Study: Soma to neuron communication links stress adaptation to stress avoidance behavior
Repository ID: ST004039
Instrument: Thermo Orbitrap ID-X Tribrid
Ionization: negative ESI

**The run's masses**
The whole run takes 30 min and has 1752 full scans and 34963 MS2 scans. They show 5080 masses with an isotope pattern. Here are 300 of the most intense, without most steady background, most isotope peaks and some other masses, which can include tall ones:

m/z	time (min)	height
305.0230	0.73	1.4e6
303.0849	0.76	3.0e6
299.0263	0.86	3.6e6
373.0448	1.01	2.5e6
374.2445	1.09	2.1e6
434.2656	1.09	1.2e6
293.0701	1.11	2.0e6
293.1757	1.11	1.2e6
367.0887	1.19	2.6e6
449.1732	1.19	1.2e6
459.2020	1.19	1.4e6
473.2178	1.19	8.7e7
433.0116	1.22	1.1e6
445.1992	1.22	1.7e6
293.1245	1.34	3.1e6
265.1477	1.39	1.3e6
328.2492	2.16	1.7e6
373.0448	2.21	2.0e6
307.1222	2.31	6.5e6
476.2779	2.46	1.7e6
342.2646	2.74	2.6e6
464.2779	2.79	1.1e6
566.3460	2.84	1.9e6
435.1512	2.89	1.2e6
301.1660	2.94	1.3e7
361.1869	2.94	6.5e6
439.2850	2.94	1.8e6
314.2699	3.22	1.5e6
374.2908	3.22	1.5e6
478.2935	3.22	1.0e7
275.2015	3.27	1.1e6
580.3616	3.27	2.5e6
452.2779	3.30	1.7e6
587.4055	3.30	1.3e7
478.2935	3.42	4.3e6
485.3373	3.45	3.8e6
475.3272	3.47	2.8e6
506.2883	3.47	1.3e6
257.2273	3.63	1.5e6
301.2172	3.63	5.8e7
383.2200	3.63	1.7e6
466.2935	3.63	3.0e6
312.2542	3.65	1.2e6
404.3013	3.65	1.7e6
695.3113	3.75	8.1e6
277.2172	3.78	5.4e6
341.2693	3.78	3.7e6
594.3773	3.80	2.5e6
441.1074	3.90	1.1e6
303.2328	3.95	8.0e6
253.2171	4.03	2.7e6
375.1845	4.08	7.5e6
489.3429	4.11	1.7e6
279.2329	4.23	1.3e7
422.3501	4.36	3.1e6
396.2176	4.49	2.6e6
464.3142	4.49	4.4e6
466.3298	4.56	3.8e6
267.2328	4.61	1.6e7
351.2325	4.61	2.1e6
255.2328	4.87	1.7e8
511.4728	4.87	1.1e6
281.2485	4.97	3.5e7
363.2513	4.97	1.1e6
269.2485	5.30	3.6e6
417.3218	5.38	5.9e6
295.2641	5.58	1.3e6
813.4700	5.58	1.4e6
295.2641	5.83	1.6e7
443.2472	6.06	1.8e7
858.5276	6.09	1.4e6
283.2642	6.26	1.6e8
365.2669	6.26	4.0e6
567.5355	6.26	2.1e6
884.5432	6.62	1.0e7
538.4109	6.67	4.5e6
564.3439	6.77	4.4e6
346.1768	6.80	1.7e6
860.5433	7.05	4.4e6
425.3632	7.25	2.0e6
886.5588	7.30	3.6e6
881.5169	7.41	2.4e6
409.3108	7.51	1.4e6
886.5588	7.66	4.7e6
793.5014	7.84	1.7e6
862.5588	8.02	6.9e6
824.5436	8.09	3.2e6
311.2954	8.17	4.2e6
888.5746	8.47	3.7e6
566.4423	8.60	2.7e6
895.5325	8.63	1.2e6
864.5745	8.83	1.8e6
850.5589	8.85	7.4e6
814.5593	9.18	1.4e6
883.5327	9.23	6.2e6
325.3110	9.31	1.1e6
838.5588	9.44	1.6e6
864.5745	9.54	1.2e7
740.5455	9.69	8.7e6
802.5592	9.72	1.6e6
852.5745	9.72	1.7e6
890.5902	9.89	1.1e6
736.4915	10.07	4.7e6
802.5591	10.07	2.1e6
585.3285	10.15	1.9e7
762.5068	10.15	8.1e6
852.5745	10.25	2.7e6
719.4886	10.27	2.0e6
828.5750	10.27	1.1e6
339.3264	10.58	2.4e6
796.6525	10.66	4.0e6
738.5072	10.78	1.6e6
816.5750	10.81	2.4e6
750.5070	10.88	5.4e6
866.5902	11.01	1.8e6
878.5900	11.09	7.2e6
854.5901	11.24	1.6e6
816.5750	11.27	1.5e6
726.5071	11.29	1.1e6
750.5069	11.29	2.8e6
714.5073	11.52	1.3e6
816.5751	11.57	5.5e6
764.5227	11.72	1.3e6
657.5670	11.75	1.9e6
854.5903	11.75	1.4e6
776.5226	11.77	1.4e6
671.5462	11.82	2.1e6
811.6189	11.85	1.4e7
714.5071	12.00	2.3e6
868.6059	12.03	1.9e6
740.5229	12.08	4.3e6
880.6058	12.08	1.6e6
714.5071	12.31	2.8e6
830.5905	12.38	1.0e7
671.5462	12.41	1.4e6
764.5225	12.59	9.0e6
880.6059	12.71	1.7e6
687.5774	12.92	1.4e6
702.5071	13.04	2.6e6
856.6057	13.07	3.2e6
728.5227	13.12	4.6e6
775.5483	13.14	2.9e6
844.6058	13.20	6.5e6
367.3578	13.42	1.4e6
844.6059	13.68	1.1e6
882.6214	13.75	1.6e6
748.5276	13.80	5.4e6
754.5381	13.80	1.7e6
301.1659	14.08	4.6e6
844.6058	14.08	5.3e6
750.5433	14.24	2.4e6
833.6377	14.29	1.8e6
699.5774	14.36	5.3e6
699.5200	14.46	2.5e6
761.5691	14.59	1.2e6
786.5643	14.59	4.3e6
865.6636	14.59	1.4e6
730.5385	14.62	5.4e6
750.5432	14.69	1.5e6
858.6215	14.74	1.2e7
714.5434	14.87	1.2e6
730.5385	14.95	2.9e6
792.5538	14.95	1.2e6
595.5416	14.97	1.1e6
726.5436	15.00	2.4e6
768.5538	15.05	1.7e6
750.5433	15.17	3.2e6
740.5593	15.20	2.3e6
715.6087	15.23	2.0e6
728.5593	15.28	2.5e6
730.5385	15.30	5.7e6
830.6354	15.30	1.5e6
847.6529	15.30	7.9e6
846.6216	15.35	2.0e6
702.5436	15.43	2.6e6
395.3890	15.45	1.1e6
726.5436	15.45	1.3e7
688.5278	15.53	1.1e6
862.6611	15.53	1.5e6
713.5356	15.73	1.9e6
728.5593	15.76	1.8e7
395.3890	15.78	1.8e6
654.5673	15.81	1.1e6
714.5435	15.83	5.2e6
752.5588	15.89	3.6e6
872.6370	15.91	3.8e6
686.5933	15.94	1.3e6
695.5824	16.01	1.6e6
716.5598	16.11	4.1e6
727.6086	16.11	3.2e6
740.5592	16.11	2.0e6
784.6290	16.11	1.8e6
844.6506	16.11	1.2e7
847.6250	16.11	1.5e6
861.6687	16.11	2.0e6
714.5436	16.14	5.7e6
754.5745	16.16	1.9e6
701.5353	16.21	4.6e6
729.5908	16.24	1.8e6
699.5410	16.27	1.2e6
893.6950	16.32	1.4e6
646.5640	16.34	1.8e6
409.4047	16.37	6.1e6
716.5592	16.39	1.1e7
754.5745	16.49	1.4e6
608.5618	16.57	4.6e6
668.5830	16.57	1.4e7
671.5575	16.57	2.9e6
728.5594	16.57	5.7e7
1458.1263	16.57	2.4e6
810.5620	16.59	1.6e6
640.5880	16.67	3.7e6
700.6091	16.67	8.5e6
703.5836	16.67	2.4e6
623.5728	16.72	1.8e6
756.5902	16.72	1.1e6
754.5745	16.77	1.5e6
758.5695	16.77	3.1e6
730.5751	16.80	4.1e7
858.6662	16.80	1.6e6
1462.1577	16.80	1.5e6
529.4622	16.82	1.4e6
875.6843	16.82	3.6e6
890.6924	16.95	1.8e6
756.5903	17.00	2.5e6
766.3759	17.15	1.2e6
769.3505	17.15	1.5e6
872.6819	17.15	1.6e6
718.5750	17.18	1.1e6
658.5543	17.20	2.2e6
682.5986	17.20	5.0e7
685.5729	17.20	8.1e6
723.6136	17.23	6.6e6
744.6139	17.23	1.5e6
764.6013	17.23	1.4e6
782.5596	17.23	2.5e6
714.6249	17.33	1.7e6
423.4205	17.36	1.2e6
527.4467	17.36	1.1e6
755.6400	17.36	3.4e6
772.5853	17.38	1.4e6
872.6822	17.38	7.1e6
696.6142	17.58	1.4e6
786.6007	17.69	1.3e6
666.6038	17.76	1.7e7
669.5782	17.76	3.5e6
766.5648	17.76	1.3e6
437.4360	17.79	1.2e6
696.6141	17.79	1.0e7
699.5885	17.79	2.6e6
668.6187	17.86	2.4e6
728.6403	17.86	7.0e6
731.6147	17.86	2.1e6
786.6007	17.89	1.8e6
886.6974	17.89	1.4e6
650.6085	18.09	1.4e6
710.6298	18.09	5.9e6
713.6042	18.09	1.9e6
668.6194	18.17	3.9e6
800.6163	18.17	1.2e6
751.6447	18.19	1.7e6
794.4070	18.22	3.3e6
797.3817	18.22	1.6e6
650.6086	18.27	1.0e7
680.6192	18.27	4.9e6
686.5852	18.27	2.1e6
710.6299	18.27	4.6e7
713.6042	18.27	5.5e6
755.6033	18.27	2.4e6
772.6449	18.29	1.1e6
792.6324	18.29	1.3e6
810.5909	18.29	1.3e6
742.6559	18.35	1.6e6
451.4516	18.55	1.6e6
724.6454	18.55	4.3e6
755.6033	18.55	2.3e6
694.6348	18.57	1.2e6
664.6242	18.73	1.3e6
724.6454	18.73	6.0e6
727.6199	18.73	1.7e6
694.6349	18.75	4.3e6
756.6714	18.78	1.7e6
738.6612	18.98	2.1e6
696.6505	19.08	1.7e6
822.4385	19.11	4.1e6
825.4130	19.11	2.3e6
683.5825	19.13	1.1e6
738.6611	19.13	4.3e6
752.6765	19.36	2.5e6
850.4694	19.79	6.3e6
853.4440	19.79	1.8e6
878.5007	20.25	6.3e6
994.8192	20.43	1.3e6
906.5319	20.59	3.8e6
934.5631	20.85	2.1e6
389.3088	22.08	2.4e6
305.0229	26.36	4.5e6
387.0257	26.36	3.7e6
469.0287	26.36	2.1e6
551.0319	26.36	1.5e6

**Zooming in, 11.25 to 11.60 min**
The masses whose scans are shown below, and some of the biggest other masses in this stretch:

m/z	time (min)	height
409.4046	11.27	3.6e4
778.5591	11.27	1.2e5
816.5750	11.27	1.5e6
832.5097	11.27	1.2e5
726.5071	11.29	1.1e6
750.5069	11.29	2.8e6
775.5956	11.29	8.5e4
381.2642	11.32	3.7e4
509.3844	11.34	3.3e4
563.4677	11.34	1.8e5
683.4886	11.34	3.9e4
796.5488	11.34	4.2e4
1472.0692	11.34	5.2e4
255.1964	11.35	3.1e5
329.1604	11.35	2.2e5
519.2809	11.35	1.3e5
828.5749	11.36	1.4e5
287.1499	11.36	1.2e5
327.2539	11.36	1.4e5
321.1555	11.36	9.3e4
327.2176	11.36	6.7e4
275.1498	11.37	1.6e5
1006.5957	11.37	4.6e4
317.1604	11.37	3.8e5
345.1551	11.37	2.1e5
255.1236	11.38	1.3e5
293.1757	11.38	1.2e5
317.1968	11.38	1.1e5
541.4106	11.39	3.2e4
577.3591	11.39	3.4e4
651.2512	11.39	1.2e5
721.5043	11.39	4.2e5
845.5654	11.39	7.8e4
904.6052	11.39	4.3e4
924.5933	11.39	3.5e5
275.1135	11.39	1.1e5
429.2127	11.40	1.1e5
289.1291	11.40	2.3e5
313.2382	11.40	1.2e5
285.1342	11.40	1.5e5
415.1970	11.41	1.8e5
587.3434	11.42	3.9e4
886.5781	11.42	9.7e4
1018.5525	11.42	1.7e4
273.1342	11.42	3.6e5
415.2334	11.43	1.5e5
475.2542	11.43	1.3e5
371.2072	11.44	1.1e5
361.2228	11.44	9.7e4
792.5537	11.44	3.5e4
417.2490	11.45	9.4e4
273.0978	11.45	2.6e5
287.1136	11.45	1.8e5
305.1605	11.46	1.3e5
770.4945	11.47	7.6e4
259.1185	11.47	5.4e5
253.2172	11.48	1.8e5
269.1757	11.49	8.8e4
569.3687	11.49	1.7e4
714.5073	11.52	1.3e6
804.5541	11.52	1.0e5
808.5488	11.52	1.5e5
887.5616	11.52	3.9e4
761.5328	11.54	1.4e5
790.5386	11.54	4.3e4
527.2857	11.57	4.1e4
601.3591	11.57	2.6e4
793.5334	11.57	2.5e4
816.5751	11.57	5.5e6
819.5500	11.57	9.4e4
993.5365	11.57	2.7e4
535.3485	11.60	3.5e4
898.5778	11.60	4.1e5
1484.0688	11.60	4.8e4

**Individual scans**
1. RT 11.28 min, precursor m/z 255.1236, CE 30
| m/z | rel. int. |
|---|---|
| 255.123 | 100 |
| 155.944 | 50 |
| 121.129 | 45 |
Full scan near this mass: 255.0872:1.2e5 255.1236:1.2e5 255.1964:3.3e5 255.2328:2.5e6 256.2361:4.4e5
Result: The ion is C13H19O5-. This scan alone may not settle the call. The spectrum may be mixed.

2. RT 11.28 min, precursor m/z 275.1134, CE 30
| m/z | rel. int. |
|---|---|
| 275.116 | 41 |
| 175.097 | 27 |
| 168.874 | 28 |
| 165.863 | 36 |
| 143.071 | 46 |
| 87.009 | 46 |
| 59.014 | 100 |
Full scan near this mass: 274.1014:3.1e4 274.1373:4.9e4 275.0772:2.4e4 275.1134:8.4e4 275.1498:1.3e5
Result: Ion formula probably C12H19O7-. Confidence 0.57. The spectrum may be mixed.
Peak formulas, by exact mass: 59.014 = C2H3O2-; 87.009 = C3H3O3-; 143.071 = C7H11O3-; 175.097 = C8H15O4-; 275.116 = C12H19O7- (precursor)

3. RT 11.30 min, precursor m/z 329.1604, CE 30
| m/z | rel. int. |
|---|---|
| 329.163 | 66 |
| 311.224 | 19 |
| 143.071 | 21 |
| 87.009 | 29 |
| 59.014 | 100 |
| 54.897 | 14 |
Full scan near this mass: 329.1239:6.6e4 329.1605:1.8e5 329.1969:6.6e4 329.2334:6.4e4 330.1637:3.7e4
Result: Tentative formulas, best first: C16H25O7-, score 0.89. Assuming C16H25O7-: fragment formulas: 143.071 C7H11O3-, 87.009 C3H3O3-, 59.014 C2H3O2-. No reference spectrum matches. The spectrum may be mixed.

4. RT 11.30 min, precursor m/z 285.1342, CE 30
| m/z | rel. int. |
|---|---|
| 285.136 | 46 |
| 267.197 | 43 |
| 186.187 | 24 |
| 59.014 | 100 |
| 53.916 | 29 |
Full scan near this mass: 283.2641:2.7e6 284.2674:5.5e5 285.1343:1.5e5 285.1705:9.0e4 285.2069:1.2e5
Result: Ion formula probably C14H21O6-. This scan alone may not settle the call. Confidence 0.88. The spectrum may be mixed.
Peak formulas, by exact mass: 59.014 = C2H3O2-; 285.136 = C14H21O6- (precursor)

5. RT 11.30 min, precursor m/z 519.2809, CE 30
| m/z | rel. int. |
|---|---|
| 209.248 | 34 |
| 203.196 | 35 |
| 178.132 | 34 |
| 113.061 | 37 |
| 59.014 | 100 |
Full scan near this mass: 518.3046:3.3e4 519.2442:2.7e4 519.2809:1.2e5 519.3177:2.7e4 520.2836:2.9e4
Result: Ion formula probably C25H43O11-. Another ion of the same compound would help confirm this. Confidence 0.62.
Peak formulas, by exact mass: 59.014 = C2H3O2-; 113.061 = C6H9O2-

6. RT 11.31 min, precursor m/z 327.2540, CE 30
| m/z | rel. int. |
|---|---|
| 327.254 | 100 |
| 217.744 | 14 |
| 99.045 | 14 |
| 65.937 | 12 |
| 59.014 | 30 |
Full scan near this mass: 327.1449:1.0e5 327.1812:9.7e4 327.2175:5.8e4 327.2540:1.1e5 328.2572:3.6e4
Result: Ion formula probably C19H35O4-. Confidence 0.85. The spectrum may be mixed.
Peak formulas, by exact mass: 59.014 = C2H3O2-; 99.045 = C5H7O2-; 327.254 = C19H35O4- (precursor)

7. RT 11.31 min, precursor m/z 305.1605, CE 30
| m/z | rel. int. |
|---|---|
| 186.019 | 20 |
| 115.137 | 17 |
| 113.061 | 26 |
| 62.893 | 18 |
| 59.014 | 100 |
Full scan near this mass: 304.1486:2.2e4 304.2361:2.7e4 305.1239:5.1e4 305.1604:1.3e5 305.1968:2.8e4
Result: The ion is C14H25O7-. This scan alone may not settle the call. Confidence 0.95.
Peak formulas, by exact mass: 59.014 = C2H3O2-; 113.061 = C6H9O2-

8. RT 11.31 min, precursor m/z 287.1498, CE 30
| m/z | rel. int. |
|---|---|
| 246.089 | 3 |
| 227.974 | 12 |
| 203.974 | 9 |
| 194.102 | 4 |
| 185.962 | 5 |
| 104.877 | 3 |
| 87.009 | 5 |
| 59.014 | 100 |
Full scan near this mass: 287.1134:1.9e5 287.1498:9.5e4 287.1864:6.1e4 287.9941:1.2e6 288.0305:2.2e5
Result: Ion formula probably C14H23O6-. Confidence 0.57. The spectrum may be mixed.
Peak formulas, by exact mass: 59.014 = C2H3O2-; 87.009 = C3H3O3-

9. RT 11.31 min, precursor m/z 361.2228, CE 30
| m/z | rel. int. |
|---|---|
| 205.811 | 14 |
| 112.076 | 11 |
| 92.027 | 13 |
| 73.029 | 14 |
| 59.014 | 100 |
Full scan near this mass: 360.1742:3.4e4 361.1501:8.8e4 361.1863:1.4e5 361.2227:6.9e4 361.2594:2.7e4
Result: Ion formula probably C18H33O7-. Confidence 0.85. The spectrum may be mixed.
Peak formulas, by exact mass: 59.014 = C2H3O2-; 73.029 = C3H5O2-; 92.027 = C6H4O-•

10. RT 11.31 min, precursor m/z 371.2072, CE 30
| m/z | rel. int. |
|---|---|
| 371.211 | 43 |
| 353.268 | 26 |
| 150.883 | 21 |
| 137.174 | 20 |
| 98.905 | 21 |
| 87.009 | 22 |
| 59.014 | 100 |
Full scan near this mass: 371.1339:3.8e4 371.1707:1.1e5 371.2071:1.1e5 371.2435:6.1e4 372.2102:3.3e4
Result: The ion is C19H31O7-. This scan alone may not settle the call. Confidence 0.94. The spectrum may be mixed.
Peak formulas, by exact mass: 59.014 = C2H3O2-; 87.009 = C3H3O3-; 371.211 = C19H31O7- (precursor)

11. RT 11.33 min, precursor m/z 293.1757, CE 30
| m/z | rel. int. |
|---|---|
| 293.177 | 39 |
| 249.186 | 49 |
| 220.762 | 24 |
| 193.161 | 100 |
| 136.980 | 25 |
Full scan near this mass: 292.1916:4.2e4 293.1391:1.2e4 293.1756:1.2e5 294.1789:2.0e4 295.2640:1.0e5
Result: Ion C17H25O4-, likely [M-H]- of C17H26O4; structure open. Confidence 0.75.
Peak formulas, by exact mass: 193.161 = C13H21O-; 249.186 = C16H25O2- (loss of CO2); 293.177 = C17H25O4- (precursor)

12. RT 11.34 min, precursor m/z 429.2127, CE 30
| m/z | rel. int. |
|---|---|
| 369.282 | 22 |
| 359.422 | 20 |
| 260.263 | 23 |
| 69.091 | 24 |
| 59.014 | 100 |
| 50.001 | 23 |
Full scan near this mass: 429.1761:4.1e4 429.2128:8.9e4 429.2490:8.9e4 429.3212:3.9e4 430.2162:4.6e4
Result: The ion is C21H33O9-. This scan alone may not settle the call. Confidence 0.93. The spectrum may be mixed.
Peak formulas, by exact mass: 59.014 = C2H3O2-

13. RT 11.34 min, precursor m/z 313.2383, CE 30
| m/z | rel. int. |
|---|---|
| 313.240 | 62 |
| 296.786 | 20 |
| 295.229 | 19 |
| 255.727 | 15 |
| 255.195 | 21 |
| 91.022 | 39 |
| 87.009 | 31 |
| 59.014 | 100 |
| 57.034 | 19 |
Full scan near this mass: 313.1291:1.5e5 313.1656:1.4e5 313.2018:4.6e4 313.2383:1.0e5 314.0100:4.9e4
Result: Ion formula probably C18H33O4-. Confidence 0.57. The spectrum may be mixed.
Peak formulas, by exact mass: 57.034 = C3H5O-; 59.014 = C2H3O2-; 87.009 = C3H3O3-; 313.240 = C18H33O4- (precursor)

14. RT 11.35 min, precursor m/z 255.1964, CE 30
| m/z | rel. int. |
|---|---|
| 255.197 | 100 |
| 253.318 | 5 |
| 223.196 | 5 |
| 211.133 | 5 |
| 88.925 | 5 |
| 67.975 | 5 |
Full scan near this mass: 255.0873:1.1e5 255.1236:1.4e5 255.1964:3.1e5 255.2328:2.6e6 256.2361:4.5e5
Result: Ion formula probably C15H27O3-. The spectrum may be mixed.

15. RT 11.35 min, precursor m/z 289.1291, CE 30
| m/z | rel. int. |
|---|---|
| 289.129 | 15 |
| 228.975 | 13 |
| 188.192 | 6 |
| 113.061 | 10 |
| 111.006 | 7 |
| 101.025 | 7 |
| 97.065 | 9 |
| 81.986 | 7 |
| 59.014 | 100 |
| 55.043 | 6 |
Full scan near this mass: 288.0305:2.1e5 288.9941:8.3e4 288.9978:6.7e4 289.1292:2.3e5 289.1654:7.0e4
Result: The ion is C13H21O7-. This scan alone may not settle the call. Confidence 0.93. The spectrum may be mixed.
Peak formulas, by exact mass: 59.014 = C2H3O2-; 97.065 = C6H9O-; 101.025 = C4H5O3-; 113.061 = C6H9O2-; 289.129 = C13H21O7- (precursor)

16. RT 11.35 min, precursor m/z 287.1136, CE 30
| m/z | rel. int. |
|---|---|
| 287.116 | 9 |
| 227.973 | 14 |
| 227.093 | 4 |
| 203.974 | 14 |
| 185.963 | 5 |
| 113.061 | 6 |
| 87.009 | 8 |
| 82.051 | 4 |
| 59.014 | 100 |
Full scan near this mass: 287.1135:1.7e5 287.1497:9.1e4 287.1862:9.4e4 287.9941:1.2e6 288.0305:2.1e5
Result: Ion formula probably C13H19O7-. Confidence 0.56. The spectrum may be mixed.
Peak formulas, by exact mass: 59.014 = C2H3O2-; 87.009 = C3H3O3-; 113.061 = C6H9O2-; 287.116 = C13H19O7- (precursor)

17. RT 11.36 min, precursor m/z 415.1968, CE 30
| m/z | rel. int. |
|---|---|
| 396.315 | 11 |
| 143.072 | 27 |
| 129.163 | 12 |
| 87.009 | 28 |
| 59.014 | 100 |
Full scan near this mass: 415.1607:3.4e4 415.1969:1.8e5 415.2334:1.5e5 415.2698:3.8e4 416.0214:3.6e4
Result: Ion formula probably C20H31O9-. Confidence 0.71. The spectrum may be mixed.
Peak formulas, by exact mass: 59.014 = C2H3O2-; 87.009 = C3H3O3-; 143.072 = C7H11O3-

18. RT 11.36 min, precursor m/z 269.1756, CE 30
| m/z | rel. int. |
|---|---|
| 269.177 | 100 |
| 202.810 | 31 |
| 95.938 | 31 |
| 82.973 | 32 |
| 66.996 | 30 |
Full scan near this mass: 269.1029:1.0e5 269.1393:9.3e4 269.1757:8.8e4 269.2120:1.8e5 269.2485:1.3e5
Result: The ion is C15H25O4-. This scan alone may not settle the call. The spectrum may be mixed.

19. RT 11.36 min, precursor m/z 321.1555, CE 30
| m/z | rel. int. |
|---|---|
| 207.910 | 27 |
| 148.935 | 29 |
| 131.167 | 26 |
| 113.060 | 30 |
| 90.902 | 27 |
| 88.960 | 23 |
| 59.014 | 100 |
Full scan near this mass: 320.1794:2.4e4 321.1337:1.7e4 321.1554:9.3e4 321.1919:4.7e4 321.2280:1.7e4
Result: Ion formula probably C14H25O8-. This scan alone may not settle the call. Much of the strong signal is not assigned to this ion. The spectrum may be mixed.

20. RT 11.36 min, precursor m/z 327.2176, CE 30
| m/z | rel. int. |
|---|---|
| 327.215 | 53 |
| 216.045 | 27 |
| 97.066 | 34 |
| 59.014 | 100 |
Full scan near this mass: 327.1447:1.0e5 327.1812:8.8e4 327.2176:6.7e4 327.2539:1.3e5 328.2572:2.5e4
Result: Ion formula probably C18H31O5-. Confidence 0.85. The spectrum may be mixed.
Peak formulas, by exact mass: 59.014 = C2H3O2-; 97.066 = C6H9O-; 327.215 = C18H31O5- (precursor)

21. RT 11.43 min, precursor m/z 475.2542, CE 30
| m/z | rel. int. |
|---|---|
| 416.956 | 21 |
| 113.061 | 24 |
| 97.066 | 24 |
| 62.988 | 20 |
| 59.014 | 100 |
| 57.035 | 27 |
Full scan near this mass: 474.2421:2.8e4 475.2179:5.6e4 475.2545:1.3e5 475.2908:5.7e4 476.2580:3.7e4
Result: The ion is C23H39O10-. Confidence 0.96.
Peak formulas, by exact mass: 57.035 = C3H5O-; 59.014 = C2H3O2-; 97.066 = C6H9O-; 113.061 = C6H9O2-

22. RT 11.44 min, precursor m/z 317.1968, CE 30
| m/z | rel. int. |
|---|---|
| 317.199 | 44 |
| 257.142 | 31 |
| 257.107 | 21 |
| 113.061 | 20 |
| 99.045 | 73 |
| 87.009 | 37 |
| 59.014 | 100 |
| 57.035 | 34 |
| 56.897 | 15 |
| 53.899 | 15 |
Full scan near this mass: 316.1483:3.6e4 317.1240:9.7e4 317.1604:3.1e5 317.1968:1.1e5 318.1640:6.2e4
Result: The ion is C16H29O6-. Confidence 0.98.
Peak formulas, by exact mass: 57.035 = C3H5O-; 59.014 = C2H3O2-; 87.009 = C3H3O3-; 99.045 = C5H7O2-; 113.061 = C6H9O2-; 317.199 = C16H29O6- (precursor)

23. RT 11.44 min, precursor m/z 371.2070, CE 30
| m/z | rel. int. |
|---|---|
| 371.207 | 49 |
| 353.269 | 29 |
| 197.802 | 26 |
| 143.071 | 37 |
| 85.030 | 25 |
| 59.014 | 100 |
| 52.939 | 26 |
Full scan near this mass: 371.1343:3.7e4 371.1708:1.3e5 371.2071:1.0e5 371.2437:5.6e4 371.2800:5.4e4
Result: The ion is C19H31O7-. Confidence 0.96.
Peak formulas, by exact mass: 59.014 = C2H3O2-; 85.030 = C4H5O2-; 143.071 = C7H11O3-; 371.207 = C19H31O7- (precursor)

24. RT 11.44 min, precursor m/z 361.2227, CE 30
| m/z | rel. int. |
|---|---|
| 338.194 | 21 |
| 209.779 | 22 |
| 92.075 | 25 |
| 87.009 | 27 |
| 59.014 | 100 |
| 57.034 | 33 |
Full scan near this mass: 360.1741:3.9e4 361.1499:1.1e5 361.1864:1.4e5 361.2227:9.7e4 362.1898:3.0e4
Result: The ion is C18H33O7-. Confidence 0.97.
Peak formulas, by exact mass: 57.034 = C3H5O-; 59.014 = C2H3O2-; 87.009 = C3H3O3-

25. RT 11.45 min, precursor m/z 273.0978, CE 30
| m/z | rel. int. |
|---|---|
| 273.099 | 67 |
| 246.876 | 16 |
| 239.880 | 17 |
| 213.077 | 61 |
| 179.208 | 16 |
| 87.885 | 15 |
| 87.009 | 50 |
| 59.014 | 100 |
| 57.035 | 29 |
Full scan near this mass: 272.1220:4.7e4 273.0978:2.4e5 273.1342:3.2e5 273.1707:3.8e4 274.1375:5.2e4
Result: The ion is C12H17O7-. Confidence 0.99.
Peak formulas, by exact mass: 57.035 = C3H5O-; 59.014 = C2H3O2-; 87.009 = C3H3O3-; 213.077 = C10H13O5- (loss of C2H4O2); 273.099 = C12H17O7- (precursor)

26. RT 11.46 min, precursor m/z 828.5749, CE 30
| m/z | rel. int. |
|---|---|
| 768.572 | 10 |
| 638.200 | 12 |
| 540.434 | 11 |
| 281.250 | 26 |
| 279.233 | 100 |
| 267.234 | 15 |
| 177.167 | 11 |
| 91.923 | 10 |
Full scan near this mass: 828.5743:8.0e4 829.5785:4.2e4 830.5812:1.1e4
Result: The ion is C45H83NO10P-. Confidence 0.98.
Peak formulas, by exact mass: 267.234 = C17H31O2-; 279.233 = C18H31O2-

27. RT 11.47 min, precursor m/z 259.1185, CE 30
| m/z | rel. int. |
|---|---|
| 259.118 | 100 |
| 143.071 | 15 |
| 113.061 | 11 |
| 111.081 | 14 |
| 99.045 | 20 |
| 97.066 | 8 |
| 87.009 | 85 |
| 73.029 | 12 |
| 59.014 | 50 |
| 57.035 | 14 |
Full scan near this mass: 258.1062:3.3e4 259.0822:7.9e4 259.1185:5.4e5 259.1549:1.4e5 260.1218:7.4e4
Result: The ion is C12H19O6-. Confidence 1.00.
Peak formulas, by exact mass: 57.035 = C3H5O-; 59.014 = C2H3O2-; 73.029 = C3H5O2-; 87.009 = C3H3O3-; 97.066 = C6H9O-; 99.045 = C5H7O2-; 111.081 = C7H11O-; 113.061 = C6H9O2-; 143.071 = C7H11O3-; 259.118 = C12H19O6- (precursor)

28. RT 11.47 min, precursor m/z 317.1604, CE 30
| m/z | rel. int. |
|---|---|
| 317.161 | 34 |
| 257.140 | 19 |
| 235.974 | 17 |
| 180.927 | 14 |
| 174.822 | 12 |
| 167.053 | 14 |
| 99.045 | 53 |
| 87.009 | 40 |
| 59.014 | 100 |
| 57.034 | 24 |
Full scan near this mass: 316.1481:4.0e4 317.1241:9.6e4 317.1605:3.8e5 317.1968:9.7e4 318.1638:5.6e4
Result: The ion is C15H25O7-. Confidence 0.92.
Peak formulas, by exact mass: 57.034 = C3H5O-; 59.014 = C2H3O2-; 87.009 = C3H3O3-; 99.045 = C5H7O2-; 257.140 = C13H21O5- (loss of C2H4O2); 317.161 = C15H25O7- (precursor)

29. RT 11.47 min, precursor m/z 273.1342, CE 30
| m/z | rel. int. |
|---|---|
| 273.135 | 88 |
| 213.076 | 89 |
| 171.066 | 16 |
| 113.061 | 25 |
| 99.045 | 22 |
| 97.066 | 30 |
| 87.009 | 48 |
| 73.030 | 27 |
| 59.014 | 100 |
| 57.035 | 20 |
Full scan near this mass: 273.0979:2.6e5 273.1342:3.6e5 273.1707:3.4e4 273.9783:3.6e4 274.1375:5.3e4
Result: The ion is C13H21O6-. Confidence 1.00.
Peak formulas, by exact mass: 57.035 = C3H5O-; 59.014 = C2H3O2-; 73.030 = C3H5O2-; 87.009 = C3H3O3-; 97.066 = C6H9O-; 99.045 = C5H7O2-; 113.061 = C6H9O2-; 171.066 = C8H11O4-; 213.076 = C10H13O5- (loss of C3H8O); 273.135 = C13H21O6- (precursor)

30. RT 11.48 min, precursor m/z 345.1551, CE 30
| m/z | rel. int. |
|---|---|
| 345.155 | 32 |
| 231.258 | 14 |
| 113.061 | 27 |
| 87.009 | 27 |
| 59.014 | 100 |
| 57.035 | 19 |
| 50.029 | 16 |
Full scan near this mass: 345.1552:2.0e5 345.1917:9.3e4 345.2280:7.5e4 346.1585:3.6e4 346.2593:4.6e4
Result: The ion is C16H25O8-. Confidence 0.97.
Peak formulas, by exact mass: 57.035 = C3H5O-; 59.014 = C2H3O2-; 87.009 = C3H3O3-; 113.061 = C6H9O2-; 345.155 = C16H25O8- (precursor)

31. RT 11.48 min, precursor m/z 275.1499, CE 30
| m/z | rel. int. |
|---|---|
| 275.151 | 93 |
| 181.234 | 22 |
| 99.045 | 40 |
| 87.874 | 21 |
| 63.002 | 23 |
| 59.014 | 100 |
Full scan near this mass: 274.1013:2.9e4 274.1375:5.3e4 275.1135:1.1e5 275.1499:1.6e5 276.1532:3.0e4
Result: The ion is C13H23O6-. Confidence 0.90.
Peak formulas, by exact mass: 59.014 = C2H3O2-; 99.045 = C5H7O2-; 275.151 = C13H23O6- (precursor)

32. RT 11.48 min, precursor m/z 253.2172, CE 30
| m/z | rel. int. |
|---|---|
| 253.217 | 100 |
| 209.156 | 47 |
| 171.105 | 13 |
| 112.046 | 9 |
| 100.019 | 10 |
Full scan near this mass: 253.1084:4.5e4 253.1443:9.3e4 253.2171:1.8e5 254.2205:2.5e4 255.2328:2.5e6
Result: The ion is C16H29O2-. May be an in-source fragment. Confidence 0.99.
Peak formulas, by exact mass: 209.156 = C13H21O2- (loss of C3H8); 253.217 = C16H29O2- (precursor)

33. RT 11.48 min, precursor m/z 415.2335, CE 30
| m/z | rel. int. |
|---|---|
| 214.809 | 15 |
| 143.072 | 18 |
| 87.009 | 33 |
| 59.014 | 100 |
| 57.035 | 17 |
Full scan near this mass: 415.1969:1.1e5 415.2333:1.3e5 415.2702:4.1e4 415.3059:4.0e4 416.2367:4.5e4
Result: The ion is C21H35O8-. Confidence 0.98.
Peak formulas, by exact mass: 57.035 = C3H5O-; 59.014 = C2H3O2-; 87.009 = C3H3O3-; 143.072 = C7H11O3-

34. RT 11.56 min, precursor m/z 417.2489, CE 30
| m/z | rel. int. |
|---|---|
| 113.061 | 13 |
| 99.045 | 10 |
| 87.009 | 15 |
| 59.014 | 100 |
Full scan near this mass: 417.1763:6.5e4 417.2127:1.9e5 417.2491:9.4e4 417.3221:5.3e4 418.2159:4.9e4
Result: The ion is C21H37O8-. Confidence 0.95.
Peak formulas, by exact mass: 59.014 = C2H3O2-; 87.009 = C3H3O3-; 99.045 = C5H7O2-; 113.061 = C6H9O2-

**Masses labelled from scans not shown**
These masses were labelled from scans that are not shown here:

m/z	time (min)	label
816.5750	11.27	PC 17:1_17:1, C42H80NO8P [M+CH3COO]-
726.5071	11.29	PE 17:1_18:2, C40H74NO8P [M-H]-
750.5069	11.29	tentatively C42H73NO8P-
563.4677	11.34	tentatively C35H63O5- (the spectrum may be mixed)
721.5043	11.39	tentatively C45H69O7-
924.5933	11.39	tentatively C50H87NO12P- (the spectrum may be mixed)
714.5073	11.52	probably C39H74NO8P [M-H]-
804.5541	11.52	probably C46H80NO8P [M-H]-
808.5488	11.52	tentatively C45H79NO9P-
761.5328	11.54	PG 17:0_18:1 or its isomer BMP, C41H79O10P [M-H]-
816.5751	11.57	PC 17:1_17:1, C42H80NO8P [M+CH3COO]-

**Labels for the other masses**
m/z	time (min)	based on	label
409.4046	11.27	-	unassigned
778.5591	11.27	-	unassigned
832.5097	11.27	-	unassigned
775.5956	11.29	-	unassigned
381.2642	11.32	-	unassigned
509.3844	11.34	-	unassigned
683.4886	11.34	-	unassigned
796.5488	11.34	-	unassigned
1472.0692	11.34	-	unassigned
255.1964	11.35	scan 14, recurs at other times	tentatively C15H27O3- (the spectrum may be mixed) (perhaps background, or a peak's tail)
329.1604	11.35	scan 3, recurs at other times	unassigned (perhaps background, or a peak's tail)
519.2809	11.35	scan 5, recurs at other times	tentatively C25H43O11- (perhaps background, or a peak's tail)
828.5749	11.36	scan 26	C45H83NO10P-
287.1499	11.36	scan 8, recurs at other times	tentatively C14H23O6- (the spectrum may be mixed) (perhaps background, or a peak's tail)
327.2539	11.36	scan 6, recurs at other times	tentatively C19H35O4- (the spectrum may be mixed) (perhaps background, or a peak's tail)
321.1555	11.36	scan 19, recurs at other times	tentatively C14H25O8- (the spectrum may be mixed) (perhaps background, or a peak's tail)
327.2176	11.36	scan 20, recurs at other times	tentatively C18H31O5- (the spectrum may be mixed) (perhaps background, or a peak's tail)
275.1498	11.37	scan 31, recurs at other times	C13H23O6- (perhaps background, or a peak's tail)
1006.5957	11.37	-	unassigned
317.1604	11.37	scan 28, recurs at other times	C15H25O7- (perhaps background, or a peak's tail)
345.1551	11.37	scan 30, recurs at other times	C16H25O8- (perhaps background, or a peak's tail)
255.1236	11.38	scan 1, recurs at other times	probably C13H19O5- (the spectrum may be mixed) (perhaps background, or a peak's tail)
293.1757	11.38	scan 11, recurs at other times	probably C17H26O4 [M-H]- (perhaps background, or a peak's tail)
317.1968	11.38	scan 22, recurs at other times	C16H29O6- (perhaps background, or a peak's tail)
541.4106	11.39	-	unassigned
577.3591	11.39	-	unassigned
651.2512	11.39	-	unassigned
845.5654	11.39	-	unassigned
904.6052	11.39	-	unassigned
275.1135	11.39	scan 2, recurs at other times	tentatively C12H19O7- (the spectrum may be mixed) (perhaps background, or a peak's tail)
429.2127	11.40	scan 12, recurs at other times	probably C21H33O9- (the spectrum may be mixed) (perhaps background, or a peak's tail)
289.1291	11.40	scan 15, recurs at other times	probably C13H21O7- (the spectrum may be mixed) (perhaps background, or a peak's tail)
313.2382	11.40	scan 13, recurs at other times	tentatively C18H33O4- (the spectrum may be mixed) (perhaps background, or a peak's tail)
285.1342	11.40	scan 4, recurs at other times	tentatively C14H21O6- (the spectrum may be mixed) (perhaps background, or a peak's tail)
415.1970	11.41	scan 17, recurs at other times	tentatively C20H31O9- (the spectrum may be mixed) (perhaps background, or a peak's tail)
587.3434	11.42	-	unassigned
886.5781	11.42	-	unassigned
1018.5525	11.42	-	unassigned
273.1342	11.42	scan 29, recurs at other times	C13H21O6- (perhaps background, or a peak's tail)
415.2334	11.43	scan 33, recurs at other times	C21H35O8- (perhaps background, or a peak's tail)
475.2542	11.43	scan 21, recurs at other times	C23H39O10- (perhaps background, or a peak's tail)
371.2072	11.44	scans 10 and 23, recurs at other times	probably C19H31O7- (the spectrum may be mixed) (perhaps background, or a peak's tail)
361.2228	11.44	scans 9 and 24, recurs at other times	tentatively C18H33O7- (the spectrum may be mixed) (perhaps background, or a peak's tail)
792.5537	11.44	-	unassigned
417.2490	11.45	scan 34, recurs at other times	C21H37O8- (perhaps background, or a peak's tail)
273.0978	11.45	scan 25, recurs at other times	C12H17O7- (perhaps background, or a peak's tail)
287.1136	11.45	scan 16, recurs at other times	tentatively C13H19O7- (the spectrum may be mixed) (perhaps background, or a peak's tail)
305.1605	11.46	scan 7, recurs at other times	probably C14H25O7- (perhaps background, or a peak's tail)
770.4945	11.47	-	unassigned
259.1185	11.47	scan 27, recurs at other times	C12H19O6- (perhaps background, or a peak's tail)
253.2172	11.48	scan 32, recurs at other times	C16H29O2- (perhaps background, or a peak's tail)
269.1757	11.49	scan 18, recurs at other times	probably C15H25O4- (the spectrum may be mixed) (perhaps background, or a peak's tail)
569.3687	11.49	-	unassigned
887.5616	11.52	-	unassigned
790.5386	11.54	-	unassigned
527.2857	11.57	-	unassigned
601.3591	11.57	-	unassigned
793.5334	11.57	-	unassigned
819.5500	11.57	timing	probably [M+NO3]- of the molecule that gives 816.5751 (PC 17:1_17:1)
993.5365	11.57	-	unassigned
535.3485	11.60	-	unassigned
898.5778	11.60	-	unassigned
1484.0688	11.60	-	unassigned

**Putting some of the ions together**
- At 11.57 min, 2 masses probably come from one molecule, PC 17:1_17:1 (C42H80NO8P): 816.5751 [M+CH3COO]- and 819.5500 [M+NO3]-.